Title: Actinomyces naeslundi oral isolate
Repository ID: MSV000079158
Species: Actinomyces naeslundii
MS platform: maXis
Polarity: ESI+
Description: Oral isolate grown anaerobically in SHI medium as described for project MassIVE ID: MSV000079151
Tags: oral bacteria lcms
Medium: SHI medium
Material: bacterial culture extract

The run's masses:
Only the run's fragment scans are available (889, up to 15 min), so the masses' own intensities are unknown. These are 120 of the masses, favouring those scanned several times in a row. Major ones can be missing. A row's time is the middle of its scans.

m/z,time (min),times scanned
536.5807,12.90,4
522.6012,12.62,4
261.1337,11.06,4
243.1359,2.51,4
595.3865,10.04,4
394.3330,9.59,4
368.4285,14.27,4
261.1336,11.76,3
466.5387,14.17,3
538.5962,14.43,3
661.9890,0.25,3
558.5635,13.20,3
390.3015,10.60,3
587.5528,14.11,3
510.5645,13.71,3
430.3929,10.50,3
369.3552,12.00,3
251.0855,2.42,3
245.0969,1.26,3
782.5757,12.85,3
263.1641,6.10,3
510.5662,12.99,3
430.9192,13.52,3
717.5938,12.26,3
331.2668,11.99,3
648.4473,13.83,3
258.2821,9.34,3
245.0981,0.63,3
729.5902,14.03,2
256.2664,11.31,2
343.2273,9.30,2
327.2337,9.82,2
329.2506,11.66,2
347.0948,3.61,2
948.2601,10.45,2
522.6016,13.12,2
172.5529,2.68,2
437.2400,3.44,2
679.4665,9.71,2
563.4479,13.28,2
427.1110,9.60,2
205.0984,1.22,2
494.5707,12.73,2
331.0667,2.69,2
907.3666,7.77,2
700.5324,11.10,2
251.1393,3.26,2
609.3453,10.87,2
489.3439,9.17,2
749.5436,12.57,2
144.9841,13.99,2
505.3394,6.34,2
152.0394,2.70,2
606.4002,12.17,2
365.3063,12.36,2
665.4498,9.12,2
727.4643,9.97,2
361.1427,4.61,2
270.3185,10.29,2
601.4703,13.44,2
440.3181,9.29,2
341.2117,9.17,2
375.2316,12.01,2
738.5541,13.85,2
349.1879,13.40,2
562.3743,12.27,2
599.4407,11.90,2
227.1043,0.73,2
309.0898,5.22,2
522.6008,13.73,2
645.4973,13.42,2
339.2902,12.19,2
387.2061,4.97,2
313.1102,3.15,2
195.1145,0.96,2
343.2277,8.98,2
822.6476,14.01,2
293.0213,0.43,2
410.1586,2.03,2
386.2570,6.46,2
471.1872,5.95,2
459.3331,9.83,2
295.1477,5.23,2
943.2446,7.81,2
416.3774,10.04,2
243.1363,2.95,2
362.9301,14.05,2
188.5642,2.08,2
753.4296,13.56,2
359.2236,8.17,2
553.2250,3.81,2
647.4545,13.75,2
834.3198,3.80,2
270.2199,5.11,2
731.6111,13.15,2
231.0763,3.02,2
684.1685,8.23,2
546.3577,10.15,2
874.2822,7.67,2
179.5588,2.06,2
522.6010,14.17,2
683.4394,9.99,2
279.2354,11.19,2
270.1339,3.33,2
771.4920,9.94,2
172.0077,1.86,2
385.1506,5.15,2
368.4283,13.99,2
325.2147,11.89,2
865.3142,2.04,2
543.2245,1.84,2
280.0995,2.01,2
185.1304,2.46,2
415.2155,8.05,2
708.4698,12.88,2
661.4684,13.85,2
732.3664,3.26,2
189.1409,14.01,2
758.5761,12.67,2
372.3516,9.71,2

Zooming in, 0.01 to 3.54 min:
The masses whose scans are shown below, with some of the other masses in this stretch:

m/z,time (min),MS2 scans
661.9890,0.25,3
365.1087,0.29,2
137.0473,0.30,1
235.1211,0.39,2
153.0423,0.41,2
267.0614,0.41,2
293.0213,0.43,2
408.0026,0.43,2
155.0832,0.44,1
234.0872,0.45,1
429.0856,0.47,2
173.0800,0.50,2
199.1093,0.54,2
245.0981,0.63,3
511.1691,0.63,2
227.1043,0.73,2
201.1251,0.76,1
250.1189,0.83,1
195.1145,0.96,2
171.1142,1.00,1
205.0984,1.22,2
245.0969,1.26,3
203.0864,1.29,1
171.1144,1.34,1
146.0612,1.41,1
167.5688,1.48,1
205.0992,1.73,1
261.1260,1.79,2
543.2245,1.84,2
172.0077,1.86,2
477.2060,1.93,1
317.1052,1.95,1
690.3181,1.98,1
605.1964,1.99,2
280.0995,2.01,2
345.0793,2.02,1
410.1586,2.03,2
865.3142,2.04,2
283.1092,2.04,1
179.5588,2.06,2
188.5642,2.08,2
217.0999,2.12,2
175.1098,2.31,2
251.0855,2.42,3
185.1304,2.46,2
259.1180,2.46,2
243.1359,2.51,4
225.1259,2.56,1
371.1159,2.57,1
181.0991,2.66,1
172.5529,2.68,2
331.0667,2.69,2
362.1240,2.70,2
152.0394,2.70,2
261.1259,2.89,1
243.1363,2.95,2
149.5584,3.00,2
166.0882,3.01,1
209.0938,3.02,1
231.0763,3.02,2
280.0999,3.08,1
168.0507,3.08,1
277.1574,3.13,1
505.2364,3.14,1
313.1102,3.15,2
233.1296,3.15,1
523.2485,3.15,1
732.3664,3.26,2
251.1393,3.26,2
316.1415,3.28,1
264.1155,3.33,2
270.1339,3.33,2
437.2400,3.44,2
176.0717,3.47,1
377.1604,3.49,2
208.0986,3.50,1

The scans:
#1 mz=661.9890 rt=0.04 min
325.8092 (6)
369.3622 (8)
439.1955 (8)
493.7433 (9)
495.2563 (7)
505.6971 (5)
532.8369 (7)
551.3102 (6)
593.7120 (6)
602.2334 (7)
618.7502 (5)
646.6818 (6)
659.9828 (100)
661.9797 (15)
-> Likely inorganic or metal-containing ion.

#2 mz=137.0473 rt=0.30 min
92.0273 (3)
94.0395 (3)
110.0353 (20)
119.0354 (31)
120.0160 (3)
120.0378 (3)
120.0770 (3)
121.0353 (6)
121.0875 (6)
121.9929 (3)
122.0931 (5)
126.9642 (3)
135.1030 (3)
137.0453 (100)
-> Likely formula C5H4N4O ([M+H]+, ion C5H5N4O+).
Peaks: 94.0395: C4H4N3+ (loss of HNCO); 110.0353: C4H4N3O+ (loss of HCN); 119.0354: C5H3N4+ (loss of H2O); 137.0453: C5H5N4O+ (precursor)
Chance of each structure for C5H4N4O [M+H]+: Allopurinol, Oc1ncnc2n[nH]cc12 0.17; Hypoxanthine, Oc1ncnc2nc[nH]c12 0.08; not listed 0.75

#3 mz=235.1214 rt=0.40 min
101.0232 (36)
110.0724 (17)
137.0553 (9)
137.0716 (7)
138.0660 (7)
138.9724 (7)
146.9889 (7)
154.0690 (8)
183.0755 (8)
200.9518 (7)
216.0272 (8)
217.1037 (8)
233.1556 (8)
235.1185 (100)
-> Tentative composition C11H15N4O2+. A better scan would help confirm this.

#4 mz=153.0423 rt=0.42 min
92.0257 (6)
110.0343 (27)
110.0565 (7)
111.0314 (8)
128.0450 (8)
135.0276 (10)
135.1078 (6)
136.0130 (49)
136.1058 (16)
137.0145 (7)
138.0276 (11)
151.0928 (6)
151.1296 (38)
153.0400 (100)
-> Tentative composition C5H5N4O2+.

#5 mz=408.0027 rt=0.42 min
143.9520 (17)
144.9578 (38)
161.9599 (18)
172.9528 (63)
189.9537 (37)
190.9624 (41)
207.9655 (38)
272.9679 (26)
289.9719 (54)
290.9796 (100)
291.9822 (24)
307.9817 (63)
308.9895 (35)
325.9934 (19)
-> Likely inorganic or metal-containing ion.

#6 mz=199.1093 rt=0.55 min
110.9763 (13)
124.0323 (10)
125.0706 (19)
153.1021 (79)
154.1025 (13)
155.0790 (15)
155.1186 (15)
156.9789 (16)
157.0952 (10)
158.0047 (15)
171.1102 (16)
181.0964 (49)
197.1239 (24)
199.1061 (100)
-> Tentative composition C9H15N2O3+.

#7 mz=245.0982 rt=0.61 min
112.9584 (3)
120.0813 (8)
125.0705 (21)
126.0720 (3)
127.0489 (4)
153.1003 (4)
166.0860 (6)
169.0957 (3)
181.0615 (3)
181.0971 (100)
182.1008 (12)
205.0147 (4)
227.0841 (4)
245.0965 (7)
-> Tentatively Cyclo(L-Pro-OMet), C[S+]([O-])CCC1NC(=O)C2CCCN2C1=O or a related isomer (C10H16N2O3S, [M+H]+). Class: Carboxylic acids and derivatives.
Peaks: 125.0705: C6H9N2O+ (loss of C4H8O2S); 166.0860: C9H12NO2+ (loss of CH5NOS); 181.0971: C9H13N2O2+ (loss of CH4OS); 245.0965: C10H17N2O3S+ (precursor)

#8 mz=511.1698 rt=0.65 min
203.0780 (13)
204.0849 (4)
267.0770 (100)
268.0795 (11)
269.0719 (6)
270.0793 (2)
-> Appears at about the same time as scan 7, and the two masses fit one molecule, C10H16N2O3S, as [M+H]+ there and [2M+Na]+ here. So this ion is probably C20H32N4NaO6S2+.
Peaks: 203.0780: C9H12N2NaO2+; 204.0849: C8H14NO5+

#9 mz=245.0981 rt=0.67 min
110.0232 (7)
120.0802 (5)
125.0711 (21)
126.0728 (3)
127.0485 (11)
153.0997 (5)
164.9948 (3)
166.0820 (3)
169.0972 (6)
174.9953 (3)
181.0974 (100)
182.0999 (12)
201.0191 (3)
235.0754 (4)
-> Likely formula C10H16N2O3S ([M+H]+, ion C10H17N2O3S+). A better scan would help confirm this.
Peaks: 110.0232: C5H4NO2+ (loss of C5H13NOS); 120.0802: C8H10N+ (loss of C2H7NO3S); 125.0711: C6H9N2O+ (loss of C4H8O2S); 169.0972: C8H13N2O2+ (loss of C2H4OS); 181.0974: C9H13N2O2+ (loss of CH4OS)
Chance of each structure for C10H16N2O3S [M+H]+: Cyclo(L-Pro-OMet), C[S+]([O-])CCC1NC(=O)C2CCCN2C1=O 0.44; not listed 0.56

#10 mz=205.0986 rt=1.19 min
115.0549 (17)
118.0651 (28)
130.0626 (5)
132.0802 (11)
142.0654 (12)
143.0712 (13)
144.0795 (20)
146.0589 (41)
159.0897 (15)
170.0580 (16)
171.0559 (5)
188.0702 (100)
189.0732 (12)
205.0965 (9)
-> Likely Tryptophan, NC(Cc1c[nH]c2ccccc12)C(=O)O (C11H12N2O2, [M+H]+). Class: Indoles and derivatives. A better scan would help confirm this.
Peaks: 118.0651: C8H8N+ (piece *c1c[nH]c2ccccc12); 132.0802: C9H10N+ (piece *Cc1c[nH]c2ccccc12); 142.0654: C10H8N+ (loss of CH5NO2); 144.0795: C10H10N+ (loss of CH3NO2); 146.0589: C9H8NO+ (loss of C2H5NO); 188.0702: C11H10NO2+ (loss of NH3); 205.0965: C11H13N2O2+ (precursor)
Chance of each structure for C11H12N2O2 [M+H]+: Tryptophan, NC(Cc1c[nH]c2ccccc12)C(=O)O 0.86; not listed 0.14

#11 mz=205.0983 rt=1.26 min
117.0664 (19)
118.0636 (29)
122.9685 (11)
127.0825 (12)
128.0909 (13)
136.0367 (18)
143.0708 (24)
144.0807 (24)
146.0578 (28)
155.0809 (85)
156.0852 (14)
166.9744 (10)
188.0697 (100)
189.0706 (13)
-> The ion is C11H13N2O2+.
Peaks: 144.0807: C10H10N+ (loss of CH3NO2); 155.0809: C7H11N2O2+ (loss of C4H2); 188.0697: C11H10NO2+ (loss of NH3)
Chance of each structure for C11H12N2O2 [M+H]+: Tryptophan, NC(Cc1c[nH]c2ccccc12)C(=O)O 0.24; 2-(1H-indol-3-ylmethylamino)acetic acid, O=C(O)CNCc1c[nH]c2ccccc12 0.06; not listed 0.70

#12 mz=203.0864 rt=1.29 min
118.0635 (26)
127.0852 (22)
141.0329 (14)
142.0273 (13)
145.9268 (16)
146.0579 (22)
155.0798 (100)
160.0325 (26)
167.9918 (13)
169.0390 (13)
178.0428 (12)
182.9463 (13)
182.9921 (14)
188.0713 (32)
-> Tentative composition C8H15N2O2S+. This spectrum alone may not be enough to confirm it. Some main peaks are unassigned, so the spectrum may be mixed.

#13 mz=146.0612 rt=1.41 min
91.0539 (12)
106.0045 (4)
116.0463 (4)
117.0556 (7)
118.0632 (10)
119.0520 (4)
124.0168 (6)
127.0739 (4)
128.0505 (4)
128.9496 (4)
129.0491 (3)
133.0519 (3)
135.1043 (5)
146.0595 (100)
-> The ion is C9H8NO+.

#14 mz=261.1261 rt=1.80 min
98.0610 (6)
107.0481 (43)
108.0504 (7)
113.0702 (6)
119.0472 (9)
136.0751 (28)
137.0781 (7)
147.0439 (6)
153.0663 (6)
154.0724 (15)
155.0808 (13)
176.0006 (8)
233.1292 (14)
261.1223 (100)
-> Tentatively cyclo(tyrosyl-prolyl), O=C1NC(Cc2ccc(O)cc2)C(=O)N2CCCC12 or a related isomer (C14H16N2O3, [M+H]+).
Peaks: 107.0481: C7H7O+ (loss of C7H10N2O2); 113.0702: C5H9N2O+ (loss of C9H8O2); 136.0751: C8H10NO+ (loss of C6H7NO2); 147.0439: C9H7O2+ (loss of C5H10N2O); 154.0724: C7H10N2O2+•; 155.0808: C7H11N2O2+ (loss of C7H6O); 261.1223: C14H17N2O3+ (precursor)

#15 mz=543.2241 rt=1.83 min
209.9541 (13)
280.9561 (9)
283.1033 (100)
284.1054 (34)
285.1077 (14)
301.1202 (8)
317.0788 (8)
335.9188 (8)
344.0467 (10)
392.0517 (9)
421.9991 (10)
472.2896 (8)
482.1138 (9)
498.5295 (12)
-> Elutes with scan 14, and the two masses fit one molecule, C14H16N2O3, as [M+H]+ there and [2M+Na]+ here. Tentatively cyclo(tyrosyl-prolyl), O=C1NC(Cc2ccc(O)cc2)C(=O)N2CCCC12 or a related isomer (C14H16N2O3, [2M+Na]+). Another ion of the same compound would help confirm this.
Peaks: 301.1202: C21H17O2+; 317.0788: C20H13O4+

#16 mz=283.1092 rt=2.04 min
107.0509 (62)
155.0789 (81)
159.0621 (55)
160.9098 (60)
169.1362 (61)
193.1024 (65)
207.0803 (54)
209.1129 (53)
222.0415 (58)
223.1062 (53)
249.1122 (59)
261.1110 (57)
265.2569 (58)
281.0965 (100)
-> The ion is C14H16N2NaO3+. Another ion of the same compound would help confirm this.

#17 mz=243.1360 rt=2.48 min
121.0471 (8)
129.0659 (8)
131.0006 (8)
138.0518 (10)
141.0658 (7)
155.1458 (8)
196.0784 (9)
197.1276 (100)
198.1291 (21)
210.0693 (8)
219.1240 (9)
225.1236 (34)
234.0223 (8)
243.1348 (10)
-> Tentative composition C11H19N2O4+.
Peaks: 129.0659: C5H9N2O2+ (loss of C6H10O2); 141.0658: C6H9N2O2+ (loss of C5H10O2); 197.1276: C10H17N2O2+ (loss of CH2O2); 243.1348: C11H19N2O4+ (precursor)

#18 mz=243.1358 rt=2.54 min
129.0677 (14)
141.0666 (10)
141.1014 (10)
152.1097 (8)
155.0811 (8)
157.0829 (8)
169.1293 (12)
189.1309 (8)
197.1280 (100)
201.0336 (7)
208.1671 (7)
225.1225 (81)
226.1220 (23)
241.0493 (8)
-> Tentative composition C11H19N2O4+.
Peaks: 141.1014: C7H13N2O+ (loss of C4H6O3); 155.0811: C7H11N2O2+ (loss of C4H8O2); 197.1280: C10H17N2O2+ (loss of CH2O2); 225.1225: C11H17N2O3+ (loss of H2O)

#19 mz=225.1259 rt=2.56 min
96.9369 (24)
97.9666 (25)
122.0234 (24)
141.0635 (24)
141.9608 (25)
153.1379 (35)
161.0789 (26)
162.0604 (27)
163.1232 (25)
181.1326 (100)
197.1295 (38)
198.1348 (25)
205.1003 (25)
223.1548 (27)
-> Tentative composition C11H17N2O3+. Another ion of the same compound would help confirm this. Some main peaks are unassigned, so the spectrum may be mixed.

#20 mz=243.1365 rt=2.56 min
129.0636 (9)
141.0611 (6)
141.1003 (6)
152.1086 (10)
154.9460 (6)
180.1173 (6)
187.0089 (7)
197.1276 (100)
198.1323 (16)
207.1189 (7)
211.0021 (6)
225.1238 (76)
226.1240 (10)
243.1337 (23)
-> Tentative composition C11H19N2O4+. A better scan would help confirm this.
Peaks: 197.1276: C10H17N2O2+ (loss of CH2O2); 243.1337: C11H19N2O4+ (precursor)

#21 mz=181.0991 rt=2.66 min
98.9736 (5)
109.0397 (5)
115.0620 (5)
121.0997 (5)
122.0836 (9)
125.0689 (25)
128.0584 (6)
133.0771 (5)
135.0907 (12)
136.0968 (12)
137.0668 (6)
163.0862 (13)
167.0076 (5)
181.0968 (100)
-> Tentative composition C9H13N2O2+. Possibly formed in the source.

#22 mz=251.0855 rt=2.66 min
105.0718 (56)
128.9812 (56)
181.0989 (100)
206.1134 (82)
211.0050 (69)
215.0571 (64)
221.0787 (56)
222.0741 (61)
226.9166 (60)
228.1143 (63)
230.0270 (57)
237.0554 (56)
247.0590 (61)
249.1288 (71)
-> The ion is C10H16N2NaO2S+. Another ion of the same compound would help confirm this.

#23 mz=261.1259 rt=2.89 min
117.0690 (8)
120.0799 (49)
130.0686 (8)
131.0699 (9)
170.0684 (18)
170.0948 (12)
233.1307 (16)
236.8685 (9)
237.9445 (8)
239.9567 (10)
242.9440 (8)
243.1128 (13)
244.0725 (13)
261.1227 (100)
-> Tentative composition C14H17N2O3+. A better scan would help confirm this.

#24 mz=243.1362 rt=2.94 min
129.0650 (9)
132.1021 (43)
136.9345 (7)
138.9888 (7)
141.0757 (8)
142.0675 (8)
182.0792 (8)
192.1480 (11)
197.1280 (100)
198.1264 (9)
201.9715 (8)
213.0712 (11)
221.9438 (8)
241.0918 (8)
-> Likely formula C11H18N2O4 ([M+H]+, ion C11H19N2O4+). Class: Carboxylic acids and derivatives.
Peaks: 129.0650: C5H9N2O2+ (loss of C6H10O2); 132.1021: C6H14NO2+ (loss of C5H5NO2); 197.1280: C10H17N2O2+ (loss of CH2O2)
Chance of each structure for C11H18N2O4 [M+H]+: Pyroglutamylleucine, CC(C)CC(NC(=O)C1CCC(=O)N1)C(=O)O 0.29; PyroglutamylIsoleucine, CCC(C)C(NC(=O)C1CCC(=O)N1)C(=O)O 0.07; not listed 0.64

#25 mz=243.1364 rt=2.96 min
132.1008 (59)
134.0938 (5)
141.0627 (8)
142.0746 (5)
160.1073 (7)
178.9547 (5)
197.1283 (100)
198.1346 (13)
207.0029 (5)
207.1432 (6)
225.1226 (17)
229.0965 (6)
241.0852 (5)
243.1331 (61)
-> Tentative composition C11H19N2O4+. Class: Carboxylic acids and derivatives.
Peaks: 132.1008: C6H14NO2+ (loss of C5H5NO2); 197.1283: C10H17N2O2+ (loss of CH2O2); 225.1226: C11H17N2O3+ (loss of H2O); 243.1331: C11H19N2O4+ (precursor)
Chance of each structure for C11H18N2O4 [M+H]+: Pyroglutamylleucine, CC(C)CC(NC(=O)C1CCC(=O)N1)C(=O)O 0.29; PyroglutamylIsoleucine, CCC(C)C(NC(=O)C1CCC(=O)N1)C(=O)O 0.21; not listed 0.50

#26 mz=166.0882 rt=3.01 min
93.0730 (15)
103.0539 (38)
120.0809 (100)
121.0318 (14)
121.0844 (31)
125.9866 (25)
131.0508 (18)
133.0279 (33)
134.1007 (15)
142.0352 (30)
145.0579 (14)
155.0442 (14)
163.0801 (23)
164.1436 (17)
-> Tentative composition C9H12NO2+. Possibly formed in the source. Some main peaks are unassigned, so the spectrum may be mixed.

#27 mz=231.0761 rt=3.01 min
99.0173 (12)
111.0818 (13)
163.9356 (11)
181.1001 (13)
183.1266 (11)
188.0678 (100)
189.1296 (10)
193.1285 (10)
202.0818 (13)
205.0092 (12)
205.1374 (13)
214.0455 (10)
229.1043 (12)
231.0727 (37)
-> The ion is C10H12N2NaO3+. Another ion of the same compound would help confirm this.

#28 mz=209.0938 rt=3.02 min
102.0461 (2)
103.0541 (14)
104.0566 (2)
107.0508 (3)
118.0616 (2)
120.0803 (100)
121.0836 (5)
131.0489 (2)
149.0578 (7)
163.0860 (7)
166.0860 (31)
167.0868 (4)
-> Likely N-carbamoylphenylalanine, NC(=O)NC(Cc1ccccc1)C(=O)O (C10H12N2O3, [M+H]+). Class: Carboxylic acids and derivatives.
Peaks: 103.0541: C8H7+ (loss of C2H6N2O3); 120.0803: C8H10N+ phenylalanine immonium; 163.0860: C9H11N2O+ (loss of CH2O2); 166.0860: C9H12NO2+ (loss of HNCO)
Chance of each structure for C10H12N2O3 [M+H]+: N-carbamoylphenylalanine, NC(=O)NC(Cc1ccccc1)C(=O)O 0.73; not listed 0.27

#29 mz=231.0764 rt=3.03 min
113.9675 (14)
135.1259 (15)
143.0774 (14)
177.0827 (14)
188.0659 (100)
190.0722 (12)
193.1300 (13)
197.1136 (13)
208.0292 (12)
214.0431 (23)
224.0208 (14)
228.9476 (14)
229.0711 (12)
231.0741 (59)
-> Appears at about the same time as scan 28, and the two masses fit one molecule, C10H12N2O3, as [M+H]+ there and [M+Na]+ here. That would make the ion C10H12N2NaO3+.

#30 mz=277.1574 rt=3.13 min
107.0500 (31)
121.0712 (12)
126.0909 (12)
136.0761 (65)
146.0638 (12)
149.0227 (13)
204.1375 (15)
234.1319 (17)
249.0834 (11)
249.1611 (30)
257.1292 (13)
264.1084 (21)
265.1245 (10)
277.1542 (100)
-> Tentative composition C15H21N2O3+. A better scan would help confirm this.

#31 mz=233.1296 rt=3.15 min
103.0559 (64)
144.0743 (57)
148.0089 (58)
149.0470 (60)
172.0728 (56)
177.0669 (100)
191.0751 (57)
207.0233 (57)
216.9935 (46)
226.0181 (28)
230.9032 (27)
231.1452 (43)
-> Tentative composition C11H18N2NaO2+. Another ion of the same compound would help confirm this.

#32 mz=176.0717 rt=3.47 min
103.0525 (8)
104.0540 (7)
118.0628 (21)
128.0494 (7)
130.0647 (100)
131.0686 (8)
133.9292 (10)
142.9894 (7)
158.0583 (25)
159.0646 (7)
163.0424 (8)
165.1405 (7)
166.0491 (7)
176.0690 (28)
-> The ion is C10H10NO2+.
Peaks: 128.0494: C9H6N+ (loss of CH4O2); 130.0647: C9H8N+ (loss of CH2O2); 176.0690: C10H10NO2+ (precursor)

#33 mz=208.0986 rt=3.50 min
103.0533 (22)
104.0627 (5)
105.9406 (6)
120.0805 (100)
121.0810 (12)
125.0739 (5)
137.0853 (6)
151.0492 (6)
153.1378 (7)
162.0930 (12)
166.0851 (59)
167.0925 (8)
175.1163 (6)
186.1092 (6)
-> Tentatively N-acetylphenylalanine, CC(=O)NC(Cc1ccccc1)C(=O)O (C11H13NO3, [M+H]+). Class: Carboxylic acids and derivatives.
Peaks: 103.0533: C8H7+ (loss of C3H7NO3); 120.0805: C8H10N+ (loss of C3H4O3); 166.0851: C9H12NO2+ (loss of C2H2O)
Chance of each structure for C11H13NO3 [M+H]+: N-acetylphenylalanine, CC(=O)NC(Cc1ccccc1)C(=O)O 0.56; not listed 0.44

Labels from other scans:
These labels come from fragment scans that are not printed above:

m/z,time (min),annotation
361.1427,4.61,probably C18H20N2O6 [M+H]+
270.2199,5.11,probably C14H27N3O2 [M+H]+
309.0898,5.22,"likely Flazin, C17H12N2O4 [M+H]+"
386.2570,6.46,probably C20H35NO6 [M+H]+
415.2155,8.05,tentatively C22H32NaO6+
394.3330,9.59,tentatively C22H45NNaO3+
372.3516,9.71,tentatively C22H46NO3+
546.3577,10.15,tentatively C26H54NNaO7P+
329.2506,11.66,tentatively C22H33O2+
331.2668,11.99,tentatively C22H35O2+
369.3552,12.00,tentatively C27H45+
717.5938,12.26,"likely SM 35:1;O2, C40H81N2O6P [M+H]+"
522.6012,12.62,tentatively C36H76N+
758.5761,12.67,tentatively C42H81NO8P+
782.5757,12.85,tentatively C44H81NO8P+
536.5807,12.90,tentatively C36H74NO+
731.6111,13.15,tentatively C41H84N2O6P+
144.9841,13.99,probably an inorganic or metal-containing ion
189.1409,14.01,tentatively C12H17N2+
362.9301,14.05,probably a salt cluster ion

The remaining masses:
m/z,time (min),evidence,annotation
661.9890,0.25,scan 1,probably an inorganic or metal-containing ion
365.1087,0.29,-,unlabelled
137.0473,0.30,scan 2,probably C5H4N4O [M+H]+
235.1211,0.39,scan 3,tentatively C11H15N4O2+
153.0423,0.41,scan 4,tentatively C5H5N4O2+
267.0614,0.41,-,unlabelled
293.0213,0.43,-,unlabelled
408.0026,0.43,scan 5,probably an inorganic or metal-containing ion
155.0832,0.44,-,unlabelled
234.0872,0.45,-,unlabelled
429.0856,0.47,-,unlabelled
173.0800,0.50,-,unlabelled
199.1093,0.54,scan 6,tentatively C9H15N2O3+
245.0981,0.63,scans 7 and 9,"tentatively Cyclo(L-Pro-OMet) or an isomer, C10H16N2O3S [M+H]+"
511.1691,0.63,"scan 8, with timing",probably [2M+Na]+ of the molecule that gives 245.0981 (tentatively Cyclo(L-Pro-OMet) or an isomer)
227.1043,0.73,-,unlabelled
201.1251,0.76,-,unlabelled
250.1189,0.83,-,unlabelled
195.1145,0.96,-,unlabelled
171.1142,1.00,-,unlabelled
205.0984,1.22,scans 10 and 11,"likely Tryptophan, C11H12N2O2 [M+H]+"
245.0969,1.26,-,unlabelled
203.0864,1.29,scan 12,tentatively C8H15N2O2S+ (the spectrum may be mixed)
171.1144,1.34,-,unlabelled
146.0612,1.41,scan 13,probably C9H8NO+
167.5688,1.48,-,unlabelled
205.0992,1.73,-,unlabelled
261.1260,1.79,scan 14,"tentatively cyclo(tyrosyl-prolyl) or an isomer, C14H16N2O3 [M+H]+"
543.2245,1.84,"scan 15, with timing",probably [2M+Na]+ of the molecule that gives 261.1260 (tentatively cyclo(tyrosyl-prolyl) or an isomer)
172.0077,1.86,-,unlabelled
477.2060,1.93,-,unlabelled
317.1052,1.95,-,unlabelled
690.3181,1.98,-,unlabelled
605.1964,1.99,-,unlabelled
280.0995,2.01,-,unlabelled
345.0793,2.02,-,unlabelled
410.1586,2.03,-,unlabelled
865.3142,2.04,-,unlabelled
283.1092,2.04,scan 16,probably C14H16N2NaO3+
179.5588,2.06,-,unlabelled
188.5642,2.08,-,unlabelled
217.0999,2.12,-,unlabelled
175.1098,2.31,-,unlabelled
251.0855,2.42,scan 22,probably C10H16N2NaO2S+
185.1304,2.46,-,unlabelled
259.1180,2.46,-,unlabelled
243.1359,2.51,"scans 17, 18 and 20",tentatively C11H19N2O4+
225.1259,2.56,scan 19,tentatively C11H17N2O3+ (the spectrum may be mixed)
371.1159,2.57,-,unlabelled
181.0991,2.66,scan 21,tentatively C9H13N2O2+
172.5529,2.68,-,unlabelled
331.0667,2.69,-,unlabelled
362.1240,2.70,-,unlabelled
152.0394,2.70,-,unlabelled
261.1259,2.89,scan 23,tentatively C14H17N2O3+
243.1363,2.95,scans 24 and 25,probably C11H18N2O4 [M+H]+
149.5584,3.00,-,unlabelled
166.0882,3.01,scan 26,tentatively C9H12NO2+ (the spectrum may be mixed)
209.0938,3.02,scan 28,"likely N-carbamoylphenylalanine, C10H12N2O3 [M+H]+"
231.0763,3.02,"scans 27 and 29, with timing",probably [M+Na]+ of the molecule that gives 209.0938 (likely N-carbamoylphenylalanine)
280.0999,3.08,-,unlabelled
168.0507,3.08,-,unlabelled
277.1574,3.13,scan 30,tentatively C15H21N2O3+
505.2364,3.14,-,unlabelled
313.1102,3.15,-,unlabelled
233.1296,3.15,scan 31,tentatively C11H18N2NaO2+
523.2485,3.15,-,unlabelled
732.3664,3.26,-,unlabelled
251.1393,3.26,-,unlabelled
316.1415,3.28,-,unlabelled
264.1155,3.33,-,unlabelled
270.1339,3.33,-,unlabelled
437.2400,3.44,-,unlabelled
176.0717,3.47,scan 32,C10H10NO2+
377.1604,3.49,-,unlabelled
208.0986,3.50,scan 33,"tentatively N-acetylphenylalanine, C11H13NO3 [M+H]+"
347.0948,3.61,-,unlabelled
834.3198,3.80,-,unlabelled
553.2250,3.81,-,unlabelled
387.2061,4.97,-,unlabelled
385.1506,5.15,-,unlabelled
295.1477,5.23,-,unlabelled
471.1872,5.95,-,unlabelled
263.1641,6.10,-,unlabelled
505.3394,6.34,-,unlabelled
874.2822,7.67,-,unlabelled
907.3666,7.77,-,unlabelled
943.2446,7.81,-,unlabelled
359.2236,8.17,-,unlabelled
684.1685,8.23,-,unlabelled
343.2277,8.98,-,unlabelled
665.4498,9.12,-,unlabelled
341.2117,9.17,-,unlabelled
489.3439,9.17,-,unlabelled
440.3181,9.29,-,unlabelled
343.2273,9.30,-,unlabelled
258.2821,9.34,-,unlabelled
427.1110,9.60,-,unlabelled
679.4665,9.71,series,"probably an ethoxylated polymer, one of a series with steps of C2H4O"
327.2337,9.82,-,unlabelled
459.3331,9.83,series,"probably an ethoxylated polymer, one of a series with steps of C2H4O"
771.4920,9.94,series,"probably an ethoxylated polymer, one of a series with steps of C2H4O"
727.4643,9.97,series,"probably an ethoxylated polymer, one of a series with steps of C2H4O"
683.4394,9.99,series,"probably an ethoxylated polymer, one of a series with steps of C2H4O"
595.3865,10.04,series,"probably an ethoxylated polymer, one of a series with steps of C2H4O"
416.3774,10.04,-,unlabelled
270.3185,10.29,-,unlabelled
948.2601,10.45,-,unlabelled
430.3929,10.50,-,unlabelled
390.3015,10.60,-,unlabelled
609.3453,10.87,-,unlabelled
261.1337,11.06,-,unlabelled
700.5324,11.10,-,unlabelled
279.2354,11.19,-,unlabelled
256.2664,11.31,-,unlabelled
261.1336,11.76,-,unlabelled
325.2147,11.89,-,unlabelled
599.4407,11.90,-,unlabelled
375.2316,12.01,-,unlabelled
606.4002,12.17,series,"probably an ethoxylated polymer, one of a series with steps of C2H4O"
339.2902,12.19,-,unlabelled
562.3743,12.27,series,"probably an ethoxylated polymer, one of a series with steps of C2H4O"
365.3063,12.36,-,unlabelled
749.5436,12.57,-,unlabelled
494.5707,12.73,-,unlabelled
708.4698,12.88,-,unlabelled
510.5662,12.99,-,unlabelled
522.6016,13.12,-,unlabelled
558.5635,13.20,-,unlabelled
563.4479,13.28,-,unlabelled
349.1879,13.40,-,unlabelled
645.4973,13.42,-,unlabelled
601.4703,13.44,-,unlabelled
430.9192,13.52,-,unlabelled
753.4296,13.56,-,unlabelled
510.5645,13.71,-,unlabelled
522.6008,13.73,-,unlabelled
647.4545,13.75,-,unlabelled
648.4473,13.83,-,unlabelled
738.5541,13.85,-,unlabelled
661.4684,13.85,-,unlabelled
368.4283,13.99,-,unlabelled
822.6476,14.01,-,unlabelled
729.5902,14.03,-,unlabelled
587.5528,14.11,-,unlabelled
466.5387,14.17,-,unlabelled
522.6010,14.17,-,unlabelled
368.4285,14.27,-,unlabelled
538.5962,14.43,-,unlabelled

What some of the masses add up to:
- At 0.63 min, 2 masses probably come from one molecule, tentatively Cyclo(L-Pro-OMet) or an isomer (C10H16N2O3S): 245.0981 [M+H]+ and 511.1691 [2M+Na]+.
- At 1.79 min, 2 masses probably come from one molecule, tentatively cyclo(tyrosyl-prolyl) or an isomer (C14H16N2O3): 261.1260 [M+H]+ and 543.2245 [2M+Na]+.
- At 3.02 min, 2 masses probably come from one molecule, likely N-carbamoylphenylalanine (C10H12N2O3): 209.0938 [M+H]+ and 231.0763 [M+Na]+.